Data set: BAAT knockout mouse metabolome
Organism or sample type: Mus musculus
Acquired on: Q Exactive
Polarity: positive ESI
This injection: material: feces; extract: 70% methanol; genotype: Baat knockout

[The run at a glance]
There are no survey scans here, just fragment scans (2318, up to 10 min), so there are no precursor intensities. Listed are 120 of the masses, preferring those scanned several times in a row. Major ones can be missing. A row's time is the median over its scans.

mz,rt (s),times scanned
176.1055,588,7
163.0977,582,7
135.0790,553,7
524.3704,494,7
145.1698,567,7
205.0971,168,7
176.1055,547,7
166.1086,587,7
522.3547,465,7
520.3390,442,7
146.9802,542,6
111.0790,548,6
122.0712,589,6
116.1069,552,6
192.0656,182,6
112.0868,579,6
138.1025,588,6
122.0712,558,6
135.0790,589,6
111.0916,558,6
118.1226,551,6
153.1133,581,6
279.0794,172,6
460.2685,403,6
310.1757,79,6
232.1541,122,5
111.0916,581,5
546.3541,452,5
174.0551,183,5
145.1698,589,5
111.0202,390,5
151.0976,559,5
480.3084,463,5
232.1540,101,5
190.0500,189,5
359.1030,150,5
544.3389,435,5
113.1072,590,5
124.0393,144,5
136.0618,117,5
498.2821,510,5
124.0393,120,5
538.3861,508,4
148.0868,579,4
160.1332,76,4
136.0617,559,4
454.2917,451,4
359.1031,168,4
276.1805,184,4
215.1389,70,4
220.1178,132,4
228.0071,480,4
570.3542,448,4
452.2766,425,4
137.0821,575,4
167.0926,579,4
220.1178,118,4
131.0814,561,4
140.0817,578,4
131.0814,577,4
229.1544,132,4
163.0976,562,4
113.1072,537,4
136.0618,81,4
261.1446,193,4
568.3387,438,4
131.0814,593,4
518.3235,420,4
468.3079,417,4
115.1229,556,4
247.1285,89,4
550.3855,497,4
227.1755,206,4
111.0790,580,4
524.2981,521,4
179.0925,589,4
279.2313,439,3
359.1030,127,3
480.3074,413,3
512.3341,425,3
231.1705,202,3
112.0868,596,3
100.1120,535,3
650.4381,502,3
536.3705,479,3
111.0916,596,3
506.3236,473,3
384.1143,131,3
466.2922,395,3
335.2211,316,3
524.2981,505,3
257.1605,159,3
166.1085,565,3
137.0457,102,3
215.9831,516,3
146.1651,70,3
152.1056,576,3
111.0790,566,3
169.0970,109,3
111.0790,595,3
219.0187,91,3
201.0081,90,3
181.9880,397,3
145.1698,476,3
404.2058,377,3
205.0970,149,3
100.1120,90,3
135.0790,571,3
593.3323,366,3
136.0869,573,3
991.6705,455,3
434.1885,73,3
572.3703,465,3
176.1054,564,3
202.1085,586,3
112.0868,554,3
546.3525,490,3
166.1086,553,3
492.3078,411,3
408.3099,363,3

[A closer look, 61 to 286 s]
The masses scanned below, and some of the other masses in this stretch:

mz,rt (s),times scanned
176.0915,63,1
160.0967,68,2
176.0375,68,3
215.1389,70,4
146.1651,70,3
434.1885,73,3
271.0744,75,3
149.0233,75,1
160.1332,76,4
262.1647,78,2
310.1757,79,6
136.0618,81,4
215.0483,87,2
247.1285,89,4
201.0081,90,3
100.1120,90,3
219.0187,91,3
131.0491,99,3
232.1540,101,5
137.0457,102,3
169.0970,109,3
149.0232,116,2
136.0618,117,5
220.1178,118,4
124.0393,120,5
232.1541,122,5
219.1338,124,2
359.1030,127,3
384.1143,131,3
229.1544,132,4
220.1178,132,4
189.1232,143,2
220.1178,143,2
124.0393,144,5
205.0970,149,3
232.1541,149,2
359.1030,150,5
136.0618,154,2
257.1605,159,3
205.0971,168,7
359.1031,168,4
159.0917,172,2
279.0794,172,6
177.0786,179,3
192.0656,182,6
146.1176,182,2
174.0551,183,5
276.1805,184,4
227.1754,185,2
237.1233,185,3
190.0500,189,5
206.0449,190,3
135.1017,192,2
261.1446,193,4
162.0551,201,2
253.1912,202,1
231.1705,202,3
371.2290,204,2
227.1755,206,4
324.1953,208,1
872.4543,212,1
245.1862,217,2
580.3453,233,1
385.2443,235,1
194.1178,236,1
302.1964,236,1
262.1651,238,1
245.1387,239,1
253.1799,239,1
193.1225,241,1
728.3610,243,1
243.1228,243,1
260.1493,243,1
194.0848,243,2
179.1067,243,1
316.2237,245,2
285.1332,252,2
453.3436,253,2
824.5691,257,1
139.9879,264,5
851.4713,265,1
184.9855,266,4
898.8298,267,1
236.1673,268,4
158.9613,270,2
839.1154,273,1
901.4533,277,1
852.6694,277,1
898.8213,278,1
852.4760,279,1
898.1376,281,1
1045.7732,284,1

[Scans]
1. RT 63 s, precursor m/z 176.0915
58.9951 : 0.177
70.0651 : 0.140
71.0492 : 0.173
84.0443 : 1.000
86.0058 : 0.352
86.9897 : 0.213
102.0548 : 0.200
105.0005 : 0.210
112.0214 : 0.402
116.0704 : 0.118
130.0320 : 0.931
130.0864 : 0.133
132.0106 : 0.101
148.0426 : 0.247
Ion C7H14NO4+, likely [M+H]+ of C7H13NO4; structure open. Some main peaks are unassigned, so the spectrum may be mixed.

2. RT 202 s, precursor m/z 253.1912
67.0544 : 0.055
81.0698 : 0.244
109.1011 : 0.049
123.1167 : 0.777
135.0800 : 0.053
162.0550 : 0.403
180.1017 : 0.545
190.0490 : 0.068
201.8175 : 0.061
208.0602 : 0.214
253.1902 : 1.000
Ion C14H25N2O2+, likely [M+H]+ of C14H24N2O2; structure open. Estimated probability 0.89.
Chance of each structure for C14H24N2O2 [M+H]+:
- CC1CC(=O)N(C2CC(C)(C)NC(C)(C)C2)C1=O: 0.34
- 1-(2,2,6,6-tetramethylpiperidin-4-yl)piperidine-2,6-dione, CC1(C)CC(N2C(=O)CCCC2=O)CC(C)(C)N1: 0.15
- none of these: 0.51
Fragment ions:
- 67.0544 = C5H7+ loss of C9H18N2O2
- 81.0698 = C6H9+ loss of C8H16N2O2
- 109.1011 = C8H13+ loss of C6H12N2O2
- 123.1167 = C9H15+ loss of C5H10N2O2
- 135.0800 = C9H11O+ loss of C5H14N2O
- 180.1017 = C10H14NO2+ loss of C4H11N
- 253.1902 = C14H25N2O2+ precursor

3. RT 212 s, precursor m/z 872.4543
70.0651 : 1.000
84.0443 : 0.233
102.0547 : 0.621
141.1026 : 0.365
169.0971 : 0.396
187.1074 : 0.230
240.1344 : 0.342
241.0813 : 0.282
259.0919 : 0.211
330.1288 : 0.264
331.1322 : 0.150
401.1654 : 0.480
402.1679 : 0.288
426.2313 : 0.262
Fragments with one fitting formula: 169.0971 C8H13N2O2+, 141.1026 C7H13N2O+, 102.0547 C4H8NO2+, 84.0443 C4H6NO+, 70.0651 C4H8N+. Possible markers: 84.0443 (glutamate or glutamine fragment), 70.0651 (proline immonium).

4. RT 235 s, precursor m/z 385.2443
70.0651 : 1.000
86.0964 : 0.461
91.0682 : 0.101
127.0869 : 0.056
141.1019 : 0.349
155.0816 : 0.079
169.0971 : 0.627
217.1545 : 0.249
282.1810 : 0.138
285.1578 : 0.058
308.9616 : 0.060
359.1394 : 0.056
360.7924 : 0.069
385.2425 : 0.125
Ion C18H33N4O5+, likely [M+H]+ of C18H32N4O5; structure open. Estimated probability 0.96.
Fragment ions:
- 70.0651 = C4H8N+
- 86.0964 = C5H12N+
- 127.0869 = C6H11N2O+
- 141.1019 = C7H13N2O+
- 155.0816 = C7H11N2O2+
- 169.0971 = C8H13N2O2+
- 217.1545 = C10H21N2O3+ loss of C8H12N2O2
- 282.1810 = C14H24N3O3+ loss of C4H9NO2
- 385.2425 = C18H33N4O5+ precursor

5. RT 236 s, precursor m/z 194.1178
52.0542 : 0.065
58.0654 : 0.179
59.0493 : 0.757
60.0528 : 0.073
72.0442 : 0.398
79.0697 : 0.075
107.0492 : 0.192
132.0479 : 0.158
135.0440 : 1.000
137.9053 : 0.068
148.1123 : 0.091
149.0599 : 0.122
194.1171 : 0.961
Composition C11H16NO2+; not identified further. Estimated probability 1.00.
Chance of each structure for C11H16NO2 [M]+:
- (4-carboxyphenyl)methyl-trimethylazanium, C[N+](C)(C)Cc1ccc(C(=O)O)cc1: 0.33
- none of these: 0.67
Fragment ions:
- 58.0654 = C3H8N+ loss of C8H8O2
- 59.0493 = C3H7O+ loss of C8H9NO
- 72.0442 = C3H6NO+ loss of C8H10O
- 107.0492 = C7H7O+ loss of C4H9NO
- 135.0440 = C8H7O2+ loss of C3H9N
- 148.1123 = C10H14N+ loss of CH2O2
- 149.0599 = C9H9O2+ loss of C2H7N
- 194.1171 = C11H16NO2+ precursor

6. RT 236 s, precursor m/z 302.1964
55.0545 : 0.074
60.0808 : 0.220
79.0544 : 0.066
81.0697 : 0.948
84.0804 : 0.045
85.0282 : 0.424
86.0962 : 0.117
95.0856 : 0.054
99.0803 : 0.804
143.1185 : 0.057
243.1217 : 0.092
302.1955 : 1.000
Lipid: CAR 8:1;O (C15H27NO5, [M+H]+).
Fragment ions:
- 55.0545 = C4H7+
- 60.0808 = C3H10N+
- 79.0544 = C6H7+
- 81.0697 = C6H9+
- 84.0804 = C5H10N+
- 85.0282 = C4H5O2+
- 86.0962 = C5H12N+
- 95.0856 = C7H11+
- 99.0803 = C6H11O+
- 243.1217 = C12H19O5+ loss of C3H9N
- 302.1955 = C15H28NO5+ precursor

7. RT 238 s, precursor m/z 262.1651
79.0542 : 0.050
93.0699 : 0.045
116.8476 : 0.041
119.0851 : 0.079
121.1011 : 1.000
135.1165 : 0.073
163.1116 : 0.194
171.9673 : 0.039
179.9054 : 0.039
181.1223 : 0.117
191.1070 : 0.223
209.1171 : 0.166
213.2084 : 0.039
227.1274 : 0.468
Ion C12H24NO5+, likely [M+NH4]+ of C12H20O5; structure open. Estimated probability 0.98.
Fragment ions:
- 79.0542 = C6H7+
- 93.0699 = C7H9+
- 119.0851 = C9H11+
- 121.1011 = C9H13+
- 135.1165 = C10H15+
- 163.1116 = C11H15O+
- 181.1223 = C11H17O2+
- 191.1070 = C12H15O2+
- 209.1171 = C12H17O3+ loss of 2 H2O + NH3
- 227.1274 = C12H19O4+ loss of H2O + NH3

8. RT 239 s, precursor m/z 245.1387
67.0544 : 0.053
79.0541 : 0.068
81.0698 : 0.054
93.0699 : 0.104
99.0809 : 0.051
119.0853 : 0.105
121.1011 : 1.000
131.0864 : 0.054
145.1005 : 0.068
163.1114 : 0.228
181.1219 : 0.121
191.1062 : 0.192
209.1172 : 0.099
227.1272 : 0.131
Comes out with scan 7, and the two masses fit one molecule, C12H20O5, as [M+NH4]+ there and [M+H]+ here. So this ion is probably C12H21O5+.
Fragment ions:
- 67.0544 = C5H7+ loss of C7H14O5
- 79.0541 = C6H7+ loss of C6H14O5
- 81.0698 = C6H9+ loss of C6H12O5
- 93.0699 = C7H9+ loss of C5H12O5
- 99.0809 = C6H11O+ loss of C6H10O4
- 119.0853 = C9H11+
- 121.1011 = C9H13+ loss of C3H8O5
- 145.1005 = C11H13+
- 163.1114 = C11H15O+
- 181.1219 = C11H17O2+ loss of CH2O2 + H2O
- 191.1062 = C12H15O2+ loss of 3 H2O
- 209.1172 = C12H17O3+ loss of 2 H2O
- 227.1272 = C12H19O4+ loss of H2O

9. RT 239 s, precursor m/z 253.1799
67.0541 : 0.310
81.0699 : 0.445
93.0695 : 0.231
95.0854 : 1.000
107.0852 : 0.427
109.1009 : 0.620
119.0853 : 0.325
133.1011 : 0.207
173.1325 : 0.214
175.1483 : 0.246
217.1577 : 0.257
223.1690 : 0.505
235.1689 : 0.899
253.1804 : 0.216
Ion C15H25O3+, likely [M+H]+ of C15H24O3; structure open. Estimated probability 0.87.
Fragment ions:
- 67.0541 = C5H7+ loss of C10H18O3
- 81.0699 = C6H9+ loss of C9H16O3
- 93.0695 = C7H9+ loss of C8H16O3
- 95.0854 = C7H11+ loss of C8H14O3
- 107.0852 = C8H11+ loss of C7H14O3
- 109.1009 = C8H13+ loss of C7H12O3
- 119.0853 = C9H11+ loss of C6H14O3
- 133.1011 = C10H13+ loss of C5H12O3
- 173.1325 = C13H17+
- 175.1483 = C13H19+ loss of C2H6O3
- 217.1577 = C15H21O+ loss of 2 H2O
- 223.1690 = C14H23O2+ loss of CH2O
- 235.1689 = C15H23O2+ loss of H2O
- 253.1804 = C15H25O3+ precursor

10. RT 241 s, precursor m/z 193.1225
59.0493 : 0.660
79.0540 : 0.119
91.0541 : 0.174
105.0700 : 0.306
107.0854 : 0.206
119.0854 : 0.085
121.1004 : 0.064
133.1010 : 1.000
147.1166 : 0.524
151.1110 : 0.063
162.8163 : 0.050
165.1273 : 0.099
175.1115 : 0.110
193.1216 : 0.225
Composition C12H17O2+; not identified further. Estimated probability 1.00.
Fragment ions:
- 59.0493 = C3H7O+ loss of C9H10O
- 79.0540 = C6H7+ loss of C6H10O2
- 91.0541 = C7H7+ loss of C5H10O2
- 105.0700 = C8H9+ loss of C4H8O2
- 107.0854 = C8H11+ loss of C4H6O2
- 119.0854 = C9H11+ loss of C3H6O2
- 121.1004 = C9H13+ loss of C3H4O2
- 133.1010 = C10H13+ loss of C2H4O2
- 147.1166 = C11H15+ loss of CH2O2
- 151.1110 = C10H15O+ loss of C2H2O
- 165.1273 = C11H17O+ loss of CO
- 175.1115 = C12H15O+ loss of H2O
- 193.1216 = C12H17O2+ precursor

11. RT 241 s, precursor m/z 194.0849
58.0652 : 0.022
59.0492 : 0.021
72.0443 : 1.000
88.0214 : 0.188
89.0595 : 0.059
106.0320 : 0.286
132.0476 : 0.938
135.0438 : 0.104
Ion C7H16NO3S+, likely [M+H]+ of C7H15NO3S; structure open. Estimated probability 0.94.
Chance of each structure for C7H15NO3S [M+H]+:
- CN(C)C(=S)OCCOCCO (in silico): 0.10
- CC(OCCO)SC(=O)N(C)C (in silico): 0.03
- none of these: 0.87
Fragment ions:
- 72.0443 = C3H6NO+ loss of C4H10O2S
- 88.0214 = C3H6NS+ loss of C4H10O3
- 89.0595 = C4H9O2+ loss of C3H7NOS
- 106.0320 = C3H8NOS+ loss of C4H8O2
- 132.0476 = C5H10NOS+ loss of C2H6O2

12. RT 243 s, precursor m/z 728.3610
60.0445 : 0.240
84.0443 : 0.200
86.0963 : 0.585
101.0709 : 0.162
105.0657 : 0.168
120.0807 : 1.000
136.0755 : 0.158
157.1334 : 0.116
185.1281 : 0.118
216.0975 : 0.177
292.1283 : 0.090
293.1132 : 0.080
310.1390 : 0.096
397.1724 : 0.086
Ion C35H50N7O10+, likely [M+H]+ of C35H49N7O10; structure open. Estimated probability 0.98.
Chance of each structure for C35H49N7O10 [M+H]+:
- CCC(C)C(N)C(=O)NC(C)C(=O)NC(Cc1ccccc1)C(=O)NC(CO)C(=O)NC(CCC(N)=O)C(=O)NC(Cc1ccc(O)cc1)C(=O)O (in silico): 0.19
- none of these: 0.81
Fragment ions:
- 60.0445 = C2H6NO+
- 84.0443 = C4H6NO+
- 86.0963 = C5H12N+
- 101.0709 = C4H9N2O+
- 105.0657 = C3H9N2O2+
- 120.0807 = C8H10N+
- 136.0755 = C8H10NO+
- 157.1334 = C8H17N2O+
- 185.1281 = C9H17N2O2+
- 216.0975 = C8H14N3O4+
- 292.1283 = C14H18N3O4+
- 310.1390 = C14H20N3O5+

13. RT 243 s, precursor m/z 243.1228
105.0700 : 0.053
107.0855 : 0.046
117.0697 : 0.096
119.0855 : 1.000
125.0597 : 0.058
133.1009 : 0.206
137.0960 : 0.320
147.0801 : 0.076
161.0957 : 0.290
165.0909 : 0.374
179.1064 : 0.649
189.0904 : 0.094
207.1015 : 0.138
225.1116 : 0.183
Composition C12H19O5+; not identified further. Estimated probability 1.00.
Fragment ions:
- 105.0700 = C8H9+ loss of C4H10O5
- 107.0855 = C8H11+ loss of C4H8O5
- 117.0697 = C9H9+
- 119.0855 = C9H11+ loss of C3H8O5
- 125.0597 = C7H9O2+ loss of C5H10O3
- 133.1009 = C10H13+ loss of C2H6O5
- 137.0960 = C9H13O+ loss of C3H6O4
- 147.0801 = C10H11O+
- 161.0957 = C11H13O+
- 165.0909 = C10H13O2+ loss of C2H6O3
- 179.1064 = C11H15O2+ loss of CH2O2 + H2O
- 189.0904 = C12H13O2+ loss of 3 H2O
- 207.1015 = C12H15O3+ loss of 2 H2O
- 225.1116 = C12H17O4+ loss of H2O

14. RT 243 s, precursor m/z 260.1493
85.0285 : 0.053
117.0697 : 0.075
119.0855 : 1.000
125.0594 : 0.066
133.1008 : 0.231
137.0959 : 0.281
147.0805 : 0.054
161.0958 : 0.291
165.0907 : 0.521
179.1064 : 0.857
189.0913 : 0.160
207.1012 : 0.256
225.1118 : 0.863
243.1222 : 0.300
Composition C12H22NO5+; not identified further. Estimated probability 1.00.
Fragment ions:
- 85.0285 = C4H5O2+ loss of C8H17NO3
- 117.0697 = C9H9+
- 119.0855 = C9H11+
- 125.0594 = C7H9O2+ loss of C5H13NO3
- 133.1008 = C10H13+
- 137.0959 = C9H13O+ loss of C3H9NO4
- 147.0805 = C10H11O+
- 161.0958 = C11H13O+
- 165.0907 = C10H13O2+
- 179.1064 = C11H15O2+
- 189.0913 = C12H13O2+
- 207.1012 = C12H15O3+ loss of 2 H2O + NH3
- 225.1118 = C12H17O4+ loss of H2O + NH3
- 243.1222 = C12H19O5+ loss of NH3

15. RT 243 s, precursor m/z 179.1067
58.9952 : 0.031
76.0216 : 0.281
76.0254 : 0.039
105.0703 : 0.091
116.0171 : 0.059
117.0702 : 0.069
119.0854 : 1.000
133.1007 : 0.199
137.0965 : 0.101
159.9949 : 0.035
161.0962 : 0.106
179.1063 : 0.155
Composition C11H15O2+; not identified further. Estimated probability 1.00.
Fragment ions:
- 105.0703 = C8H9+ loss of C3H6O2
- 117.0702 = C9H9+ loss of C2H6O2
- 119.0854 = C9H11+ loss of C2H4O2
- 133.1007 = C10H13+ loss of CH2O2
- 137.0965 = C9H13O+ loss of C2H2O
- 161.0962 = C11H13O+ loss of H2O
- 179.1063 = C11H15O2+ precursor

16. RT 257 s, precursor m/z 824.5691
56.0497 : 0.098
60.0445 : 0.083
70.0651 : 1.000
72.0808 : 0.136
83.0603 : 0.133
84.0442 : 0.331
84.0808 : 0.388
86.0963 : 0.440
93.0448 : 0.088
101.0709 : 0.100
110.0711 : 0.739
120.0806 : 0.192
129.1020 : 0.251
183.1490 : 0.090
Fragments with one fitting formula: 129.1020 C6H13N2O+, 120.0806 C8H10N+, 110.0711 C5H8N3+, 101.0709 C4H9N2O+, 93.0448 C5H5N2+, 86.0963 C5H12N+, 84.0808 C5H10N+, 84.0442 C4H6NO+, 83.0603 C4H7N2+, 72.0808 C4H10N+, 70.0651 C4H8N+, 60.0445 C2H6NO+, 56.0497 C3H6N+. Possible markers: 120.0806 (phenylalanine immonium), 110.0711 (histidine immonium), 86.0963 (leucine or isoleucine immonium).

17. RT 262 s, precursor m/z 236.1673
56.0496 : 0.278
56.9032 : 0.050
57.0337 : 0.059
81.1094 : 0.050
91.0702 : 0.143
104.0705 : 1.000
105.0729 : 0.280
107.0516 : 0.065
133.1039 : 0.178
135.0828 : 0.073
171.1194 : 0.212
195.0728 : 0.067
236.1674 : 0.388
Ranked ion formulas (unconfirmed): C11H26NO2S+ 0.65. Top candidate: [M+H]+ of C11H25NO2S. Under C11H26NO2S+: fragments: 171.1194 C10H19S+, 135.0828 C6H15OS+, 133.1039 C7H17S+, 107.0516 C4H11OS+, 104.0705 C4H10NO2+, 57.0337 C3H5O+, 56.0496 C3H6N+.

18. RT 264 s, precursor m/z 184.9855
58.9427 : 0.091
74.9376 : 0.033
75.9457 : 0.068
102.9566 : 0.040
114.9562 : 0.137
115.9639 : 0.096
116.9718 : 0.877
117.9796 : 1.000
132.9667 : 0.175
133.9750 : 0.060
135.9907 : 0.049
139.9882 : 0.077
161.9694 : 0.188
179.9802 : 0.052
Reads as inorganic or metal-containing ion. Estimated probability 0.80.

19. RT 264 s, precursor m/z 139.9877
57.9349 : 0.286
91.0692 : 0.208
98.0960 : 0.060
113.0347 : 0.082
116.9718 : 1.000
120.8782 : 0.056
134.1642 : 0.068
No confident match or formula.

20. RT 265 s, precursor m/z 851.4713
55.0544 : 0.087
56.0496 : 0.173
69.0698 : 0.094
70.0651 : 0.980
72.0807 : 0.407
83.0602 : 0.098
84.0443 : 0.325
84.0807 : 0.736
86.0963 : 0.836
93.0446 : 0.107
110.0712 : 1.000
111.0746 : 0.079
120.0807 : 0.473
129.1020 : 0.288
Fragments with one fitting formula: 129.1020 C6H13N2O+, 120.0807 C8H10N+, 110.0712 C5H8N3+, 93.0446 C5H5N2+, 86.0963 C5H12N+, 84.0807 C5H10N+, 84.0443 C4H6NO+, 83.0602 C4H7N2+, 72.0807 C4H10N+, 70.0651 C4H8N+, 69.0698 C5H9+, 56.0496 C3H6N+, 55.0544 C4H7+. Possible markers: 120.0807 (phenylalanine immonium), 110.0712 (histidine immonium), 86.0963 (leucine or isoleucine immonium).

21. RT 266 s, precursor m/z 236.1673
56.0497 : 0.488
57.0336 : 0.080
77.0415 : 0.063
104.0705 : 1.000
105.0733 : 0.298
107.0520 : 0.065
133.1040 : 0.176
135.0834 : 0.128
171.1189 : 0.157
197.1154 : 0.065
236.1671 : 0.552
Ranked ion formulas (unconfirmed): C11H26NO2S+ 0.80. Top candidate: [M+H]+ of C11H25NO2S. Under C11H26NO2S+: fragments: 135.0834 C6H15OS+, 133.1040 C7H17S+, 107.0520 C4H11OS+, 104.0705 C4H10NO2+, 77.0415 C3H9S+, 57.0336 C3H5O+, 56.0497 C3H6N+.

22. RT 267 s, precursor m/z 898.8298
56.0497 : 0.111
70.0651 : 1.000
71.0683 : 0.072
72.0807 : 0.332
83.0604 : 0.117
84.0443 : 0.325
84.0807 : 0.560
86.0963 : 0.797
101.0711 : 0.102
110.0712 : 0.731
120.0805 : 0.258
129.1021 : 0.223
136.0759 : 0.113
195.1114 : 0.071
Fragments with one fitting formula: 136.0759 C8H10NO+, 129.1021 C6H13N2O+, 120.0805 C8H10N+, 110.0712 C5H8N3+, 101.0711 C4H9N2O+, 86.0963 C5H12N+, 84.0807 C5H10N+, 84.0443 C4H6NO+, 83.0604 C4H7N2+, 72.0807 C4H10N+, 70.0651 C4H8N+, 56.0497 C3H6N+. Possible markers: 120.0805 (phenylalanine immonium), 110.0712 (histidine immonium), 86.0963 (leucine or isoleucine immonium).

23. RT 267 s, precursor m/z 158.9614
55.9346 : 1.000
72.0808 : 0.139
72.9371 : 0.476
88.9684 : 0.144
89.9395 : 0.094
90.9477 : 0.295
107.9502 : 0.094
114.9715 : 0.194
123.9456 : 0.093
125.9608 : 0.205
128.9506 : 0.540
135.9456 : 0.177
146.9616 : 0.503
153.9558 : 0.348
Reads as salt cluster ion. Estimated probability 0.80.

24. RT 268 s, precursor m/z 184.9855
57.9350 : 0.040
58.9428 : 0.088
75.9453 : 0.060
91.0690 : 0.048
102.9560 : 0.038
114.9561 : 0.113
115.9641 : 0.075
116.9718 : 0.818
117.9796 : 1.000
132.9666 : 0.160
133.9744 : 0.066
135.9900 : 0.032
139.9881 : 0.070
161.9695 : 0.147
Reads as inorganic or metal-containing ion. Estimated probability 0.80.

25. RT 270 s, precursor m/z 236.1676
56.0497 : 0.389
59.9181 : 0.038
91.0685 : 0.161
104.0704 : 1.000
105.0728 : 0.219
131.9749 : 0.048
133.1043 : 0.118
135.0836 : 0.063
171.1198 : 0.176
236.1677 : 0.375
Ranked ion formulas (unconfirmed): C11H26NO2S+ 0.79. Top candidate: [M+H]+ of C11H25NO2S. Under C11H26NO2S+: fragments: 171.1198 C10H19S+, 135.0836 C6H15OS+, 133.1043 C7H17S+, 104.0704 C4H10NO2+, 56.0497 C3H6N+.

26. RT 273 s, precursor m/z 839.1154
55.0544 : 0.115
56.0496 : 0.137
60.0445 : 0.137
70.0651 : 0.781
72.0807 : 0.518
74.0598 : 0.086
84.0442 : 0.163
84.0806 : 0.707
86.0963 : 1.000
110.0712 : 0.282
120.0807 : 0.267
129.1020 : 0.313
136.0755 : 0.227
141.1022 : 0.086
Fragments with one fitting formula: 141.1022 C7H13N2O+, 136.0755 C8H10NO+, 129.1020 C6H13N2O+, 120.0807 C8H10N+, 110.0712 C5H8N3+, 86.0963 C5H12N+, 84.0806 C5H10N+, 84.0442 C4H6NO+, 74.0598 C3H8NO+, 72.0807 C4H10N+, 70.0651 C4H8N+, 60.0445 C2H6NO+, 56.0496 C3H6N+, 55.0544 C4H7+. Possible markers: 136.0755 (tyrosine immonium), 120.0807 (phenylalanine immonium), 110.0712 (histidine immonium).

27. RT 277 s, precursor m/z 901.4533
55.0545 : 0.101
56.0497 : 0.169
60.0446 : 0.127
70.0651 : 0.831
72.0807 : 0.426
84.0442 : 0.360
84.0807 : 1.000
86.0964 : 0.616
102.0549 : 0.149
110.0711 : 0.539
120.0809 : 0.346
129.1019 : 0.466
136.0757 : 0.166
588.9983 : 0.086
Fragments with one fitting formula: 136.0757 C8H10NO+, 129.1019 C6H13N2O+, 120.0809 C8H10N+, 110.0711 C5H8N3+, 102.0549 C4H8NO2+, 86.0964 C5H12N+, 84.0807 C5H10N+, 84.0442 C4H6NO+, 72.0807 C4H10N+, 70.0651 C4H8N+, 60.0446 C2H6NO+, 56.0497 C3H6N+, 55.0545 C4H7+. Possible markers: 136.0757 (tyrosine immonium), 120.0809 (phenylalanine immonium), 110.0711 (histidine immonium).

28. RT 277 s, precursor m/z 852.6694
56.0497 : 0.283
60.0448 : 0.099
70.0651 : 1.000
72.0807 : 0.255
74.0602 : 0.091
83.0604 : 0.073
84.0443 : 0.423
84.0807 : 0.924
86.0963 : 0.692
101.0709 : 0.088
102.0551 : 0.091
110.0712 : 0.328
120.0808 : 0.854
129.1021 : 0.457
Fragments with one fitting formula: 129.1021 C6H13N2O+, 120.0808 C8H10N+, 110.0712 C5H8N3+, 102.0551 C4H8NO2+, 101.0709 C4H9N2O+, 86.0963 C5H12N+, 84.0807 C5H10N+, 84.0443 C4H6NO+, 83.0604 C4H7N2+, 74.0602 C3H8NO+, 72.0807 C4H10N+, 70.0651 C4H8N+, 60.0448 C2H6NO+, 56.0497 C3H6N+. Possible markers: 120.0808 (phenylalanine immonium), 110.0712 (histidine immonium), 86.0963 (leucine or isoleucine immonium).

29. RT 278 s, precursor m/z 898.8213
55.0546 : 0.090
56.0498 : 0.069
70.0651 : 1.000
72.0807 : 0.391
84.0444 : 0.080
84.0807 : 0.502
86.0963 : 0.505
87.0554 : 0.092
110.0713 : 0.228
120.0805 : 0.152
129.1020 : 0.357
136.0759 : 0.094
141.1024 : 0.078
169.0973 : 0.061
Fragments with one fitting formula: 169.0973 C8H13N2O2+, 141.1024 C7H13N2O+, 136.0759 C8H10NO+, 129.1020 C6H13N2O+, 120.0805 C8H10N+, 110.0713 C5H8N3+, 87.0554 C3H7N2O+, 86.0963 C5H12N+, 84.0807 C5H10N+, 84.0444 C4H6NO+, 72.0807 C4H10N+, 70.0651 C4H8N+, 56.0498 C3H6N+, 55.0546 C4H7+. Possible markers: 120.0805 (phenylalanine immonium), 110.0713 (histidine immonium), 86.0963 (leucine or isoleucine immonium).

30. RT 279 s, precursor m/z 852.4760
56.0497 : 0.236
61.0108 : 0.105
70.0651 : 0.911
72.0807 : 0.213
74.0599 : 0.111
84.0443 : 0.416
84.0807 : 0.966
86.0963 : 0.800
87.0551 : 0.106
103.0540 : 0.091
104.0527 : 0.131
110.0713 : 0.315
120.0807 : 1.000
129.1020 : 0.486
Ion formula probably C35H75NNaO20+. This ion alone may not settle the call. Estimated probability 0.52.
Fragment ions:
- 56.0497 = C3H6N+
- 70.0651 = C4H8N+
- 72.0807 = C4H10N+
- 74.0599 = C3H8NO+
- 84.0443 = C4H6NO+
- 84.0807 = C5H10N+
- 86.0963 = C5H12N+
- 103.0540 = C8H7+
- 120.0807 = C8H10N+

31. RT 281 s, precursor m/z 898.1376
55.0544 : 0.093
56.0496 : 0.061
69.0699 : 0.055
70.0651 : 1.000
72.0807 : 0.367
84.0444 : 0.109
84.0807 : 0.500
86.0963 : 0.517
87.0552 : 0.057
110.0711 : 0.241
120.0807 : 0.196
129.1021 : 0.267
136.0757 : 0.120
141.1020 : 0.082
Fragments with one fitting formula: 141.1020 C7H13N2O+, 136.0757 C8H10NO+, 129.1021 C6H13N2O+, 120.0807 C8H10N+, 110.0711 C5H8N3+, 87.0552 C3H7N2O+, 86.0963 C5H12N+, 84.0807 C5H10N+, 84.0444 C4H6NO+, 72.0807 C4H10N+, 70.0651 C4H8N+, 69.0699 C5H9+, 56.0496 C3H6N+, 55.0544 C4H7+. Possible markers: 120.0807 (phenylalanine immonium), 110.0711 (histidine immonium), 86.0963 (leucine or isoleucine immonium).

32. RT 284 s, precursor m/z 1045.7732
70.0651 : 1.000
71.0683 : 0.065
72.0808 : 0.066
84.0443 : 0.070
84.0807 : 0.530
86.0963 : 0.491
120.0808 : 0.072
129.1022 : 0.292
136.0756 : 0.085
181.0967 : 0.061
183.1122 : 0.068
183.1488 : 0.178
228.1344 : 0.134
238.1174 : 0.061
Fragments with one fitting formula: 136.0756 C8H10NO+, 129.1022 C6H13N2O+, 120.0808 C8H10N+, 86.0963 C5H12N+, 84.0807 C5H10N+, 84.0443 C4H6NO+, 72.0808 C4H10N+, 70.0651 C4H8N+. Possible markers: 86.0963 (leucine or isoleucine immonium), 84.0807 (lysine or pipecolate immonium), 70.0651 (proline immonium).

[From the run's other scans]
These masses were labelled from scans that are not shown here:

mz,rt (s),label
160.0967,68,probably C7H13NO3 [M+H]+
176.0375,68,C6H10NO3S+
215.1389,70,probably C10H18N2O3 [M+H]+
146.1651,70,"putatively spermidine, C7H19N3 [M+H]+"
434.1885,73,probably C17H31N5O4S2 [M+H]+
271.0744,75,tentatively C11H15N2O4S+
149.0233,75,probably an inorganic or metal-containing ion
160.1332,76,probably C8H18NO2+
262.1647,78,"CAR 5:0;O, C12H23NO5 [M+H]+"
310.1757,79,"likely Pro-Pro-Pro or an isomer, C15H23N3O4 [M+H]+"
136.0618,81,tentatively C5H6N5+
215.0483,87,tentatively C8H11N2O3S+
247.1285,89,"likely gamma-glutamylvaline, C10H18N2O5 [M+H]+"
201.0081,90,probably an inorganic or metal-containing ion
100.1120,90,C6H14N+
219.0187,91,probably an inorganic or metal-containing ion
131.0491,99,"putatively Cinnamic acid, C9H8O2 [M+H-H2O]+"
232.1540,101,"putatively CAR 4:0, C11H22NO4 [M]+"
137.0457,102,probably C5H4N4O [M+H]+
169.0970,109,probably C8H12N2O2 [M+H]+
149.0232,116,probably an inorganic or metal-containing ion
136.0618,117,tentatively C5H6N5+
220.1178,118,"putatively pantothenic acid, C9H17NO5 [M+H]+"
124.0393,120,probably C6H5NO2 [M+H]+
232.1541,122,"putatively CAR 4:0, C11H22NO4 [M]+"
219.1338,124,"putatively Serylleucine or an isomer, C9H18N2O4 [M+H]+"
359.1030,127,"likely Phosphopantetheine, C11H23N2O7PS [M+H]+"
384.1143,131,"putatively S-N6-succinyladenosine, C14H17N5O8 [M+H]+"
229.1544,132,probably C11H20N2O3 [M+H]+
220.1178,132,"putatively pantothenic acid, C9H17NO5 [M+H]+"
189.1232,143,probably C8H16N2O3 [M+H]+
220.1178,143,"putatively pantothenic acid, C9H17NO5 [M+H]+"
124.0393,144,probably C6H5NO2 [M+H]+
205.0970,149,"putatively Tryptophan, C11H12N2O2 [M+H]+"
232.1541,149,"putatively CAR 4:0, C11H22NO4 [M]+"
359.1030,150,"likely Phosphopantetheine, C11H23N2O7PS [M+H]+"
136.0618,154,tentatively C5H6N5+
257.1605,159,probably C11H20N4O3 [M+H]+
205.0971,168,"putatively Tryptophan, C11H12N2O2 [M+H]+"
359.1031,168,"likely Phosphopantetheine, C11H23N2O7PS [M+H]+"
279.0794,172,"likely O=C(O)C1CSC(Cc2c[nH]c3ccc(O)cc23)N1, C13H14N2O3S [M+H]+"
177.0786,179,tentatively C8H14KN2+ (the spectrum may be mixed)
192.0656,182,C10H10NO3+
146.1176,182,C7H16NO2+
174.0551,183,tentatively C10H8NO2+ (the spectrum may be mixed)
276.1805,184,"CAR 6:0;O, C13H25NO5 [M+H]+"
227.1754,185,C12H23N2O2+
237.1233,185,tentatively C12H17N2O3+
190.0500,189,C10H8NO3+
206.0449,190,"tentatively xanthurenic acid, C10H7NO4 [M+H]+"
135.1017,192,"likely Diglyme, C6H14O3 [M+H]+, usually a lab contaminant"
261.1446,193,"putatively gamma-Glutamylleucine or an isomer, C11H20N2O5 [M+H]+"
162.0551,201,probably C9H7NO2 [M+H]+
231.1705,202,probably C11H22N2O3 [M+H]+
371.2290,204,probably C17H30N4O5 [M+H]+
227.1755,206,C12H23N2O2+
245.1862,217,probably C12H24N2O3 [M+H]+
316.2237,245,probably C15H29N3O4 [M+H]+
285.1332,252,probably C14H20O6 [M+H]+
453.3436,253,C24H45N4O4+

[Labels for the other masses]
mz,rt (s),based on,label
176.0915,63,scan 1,probably C7H13NO4 [M+H]+ (the spectrum may be mixed)
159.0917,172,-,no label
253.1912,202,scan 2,probably C14H24N2O2 [M+H]+
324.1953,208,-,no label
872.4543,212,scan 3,no label
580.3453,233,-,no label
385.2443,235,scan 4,probably C18H32N4O5 [M+H]+
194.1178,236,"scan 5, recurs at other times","C11H16NO2+ (perhaps background, or a peak's tail)"
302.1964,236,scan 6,"CAR 8:1;O, C15H27NO5 [M+H]+"
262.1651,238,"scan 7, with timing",probably [M+NH4]+ of the molecule that gives 245.1387 (C12H20O5)
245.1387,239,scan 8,probably C12H20O5 [M+H]+
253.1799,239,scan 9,probably C15H24O3 [M+H]+
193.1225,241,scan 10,C12H17O2+
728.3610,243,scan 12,probably C35H49N7O10 [M+H]+
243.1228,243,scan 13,C12H19O5+
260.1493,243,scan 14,C12H22NO5+
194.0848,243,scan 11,probably C7H15NO3S [M+H]+
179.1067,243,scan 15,C11H15O2+
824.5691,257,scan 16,no label
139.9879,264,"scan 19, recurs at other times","no label (perhaps background, or a peak's tail)"
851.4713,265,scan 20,no label
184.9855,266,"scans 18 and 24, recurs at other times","probably an inorganic or metal-containing ion (perhaps background, or a peak's tail)"
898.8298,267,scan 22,no label
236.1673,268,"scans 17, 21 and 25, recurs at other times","no label (perhaps background, or a peak's tail)"
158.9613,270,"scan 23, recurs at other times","probably a salt cluster ion (perhaps background, or a peak's tail)"
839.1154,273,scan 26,no label
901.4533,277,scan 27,no label
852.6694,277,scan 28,no label
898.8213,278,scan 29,no label
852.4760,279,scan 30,tentatively C35H75NNaO20+
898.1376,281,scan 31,no label
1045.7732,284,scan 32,no label

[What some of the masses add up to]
- At 239 s, 2 masses probably come from one molecule, C12H20O5: 245.1387 [M+H]+ and 262.1651 [M+NH4]+.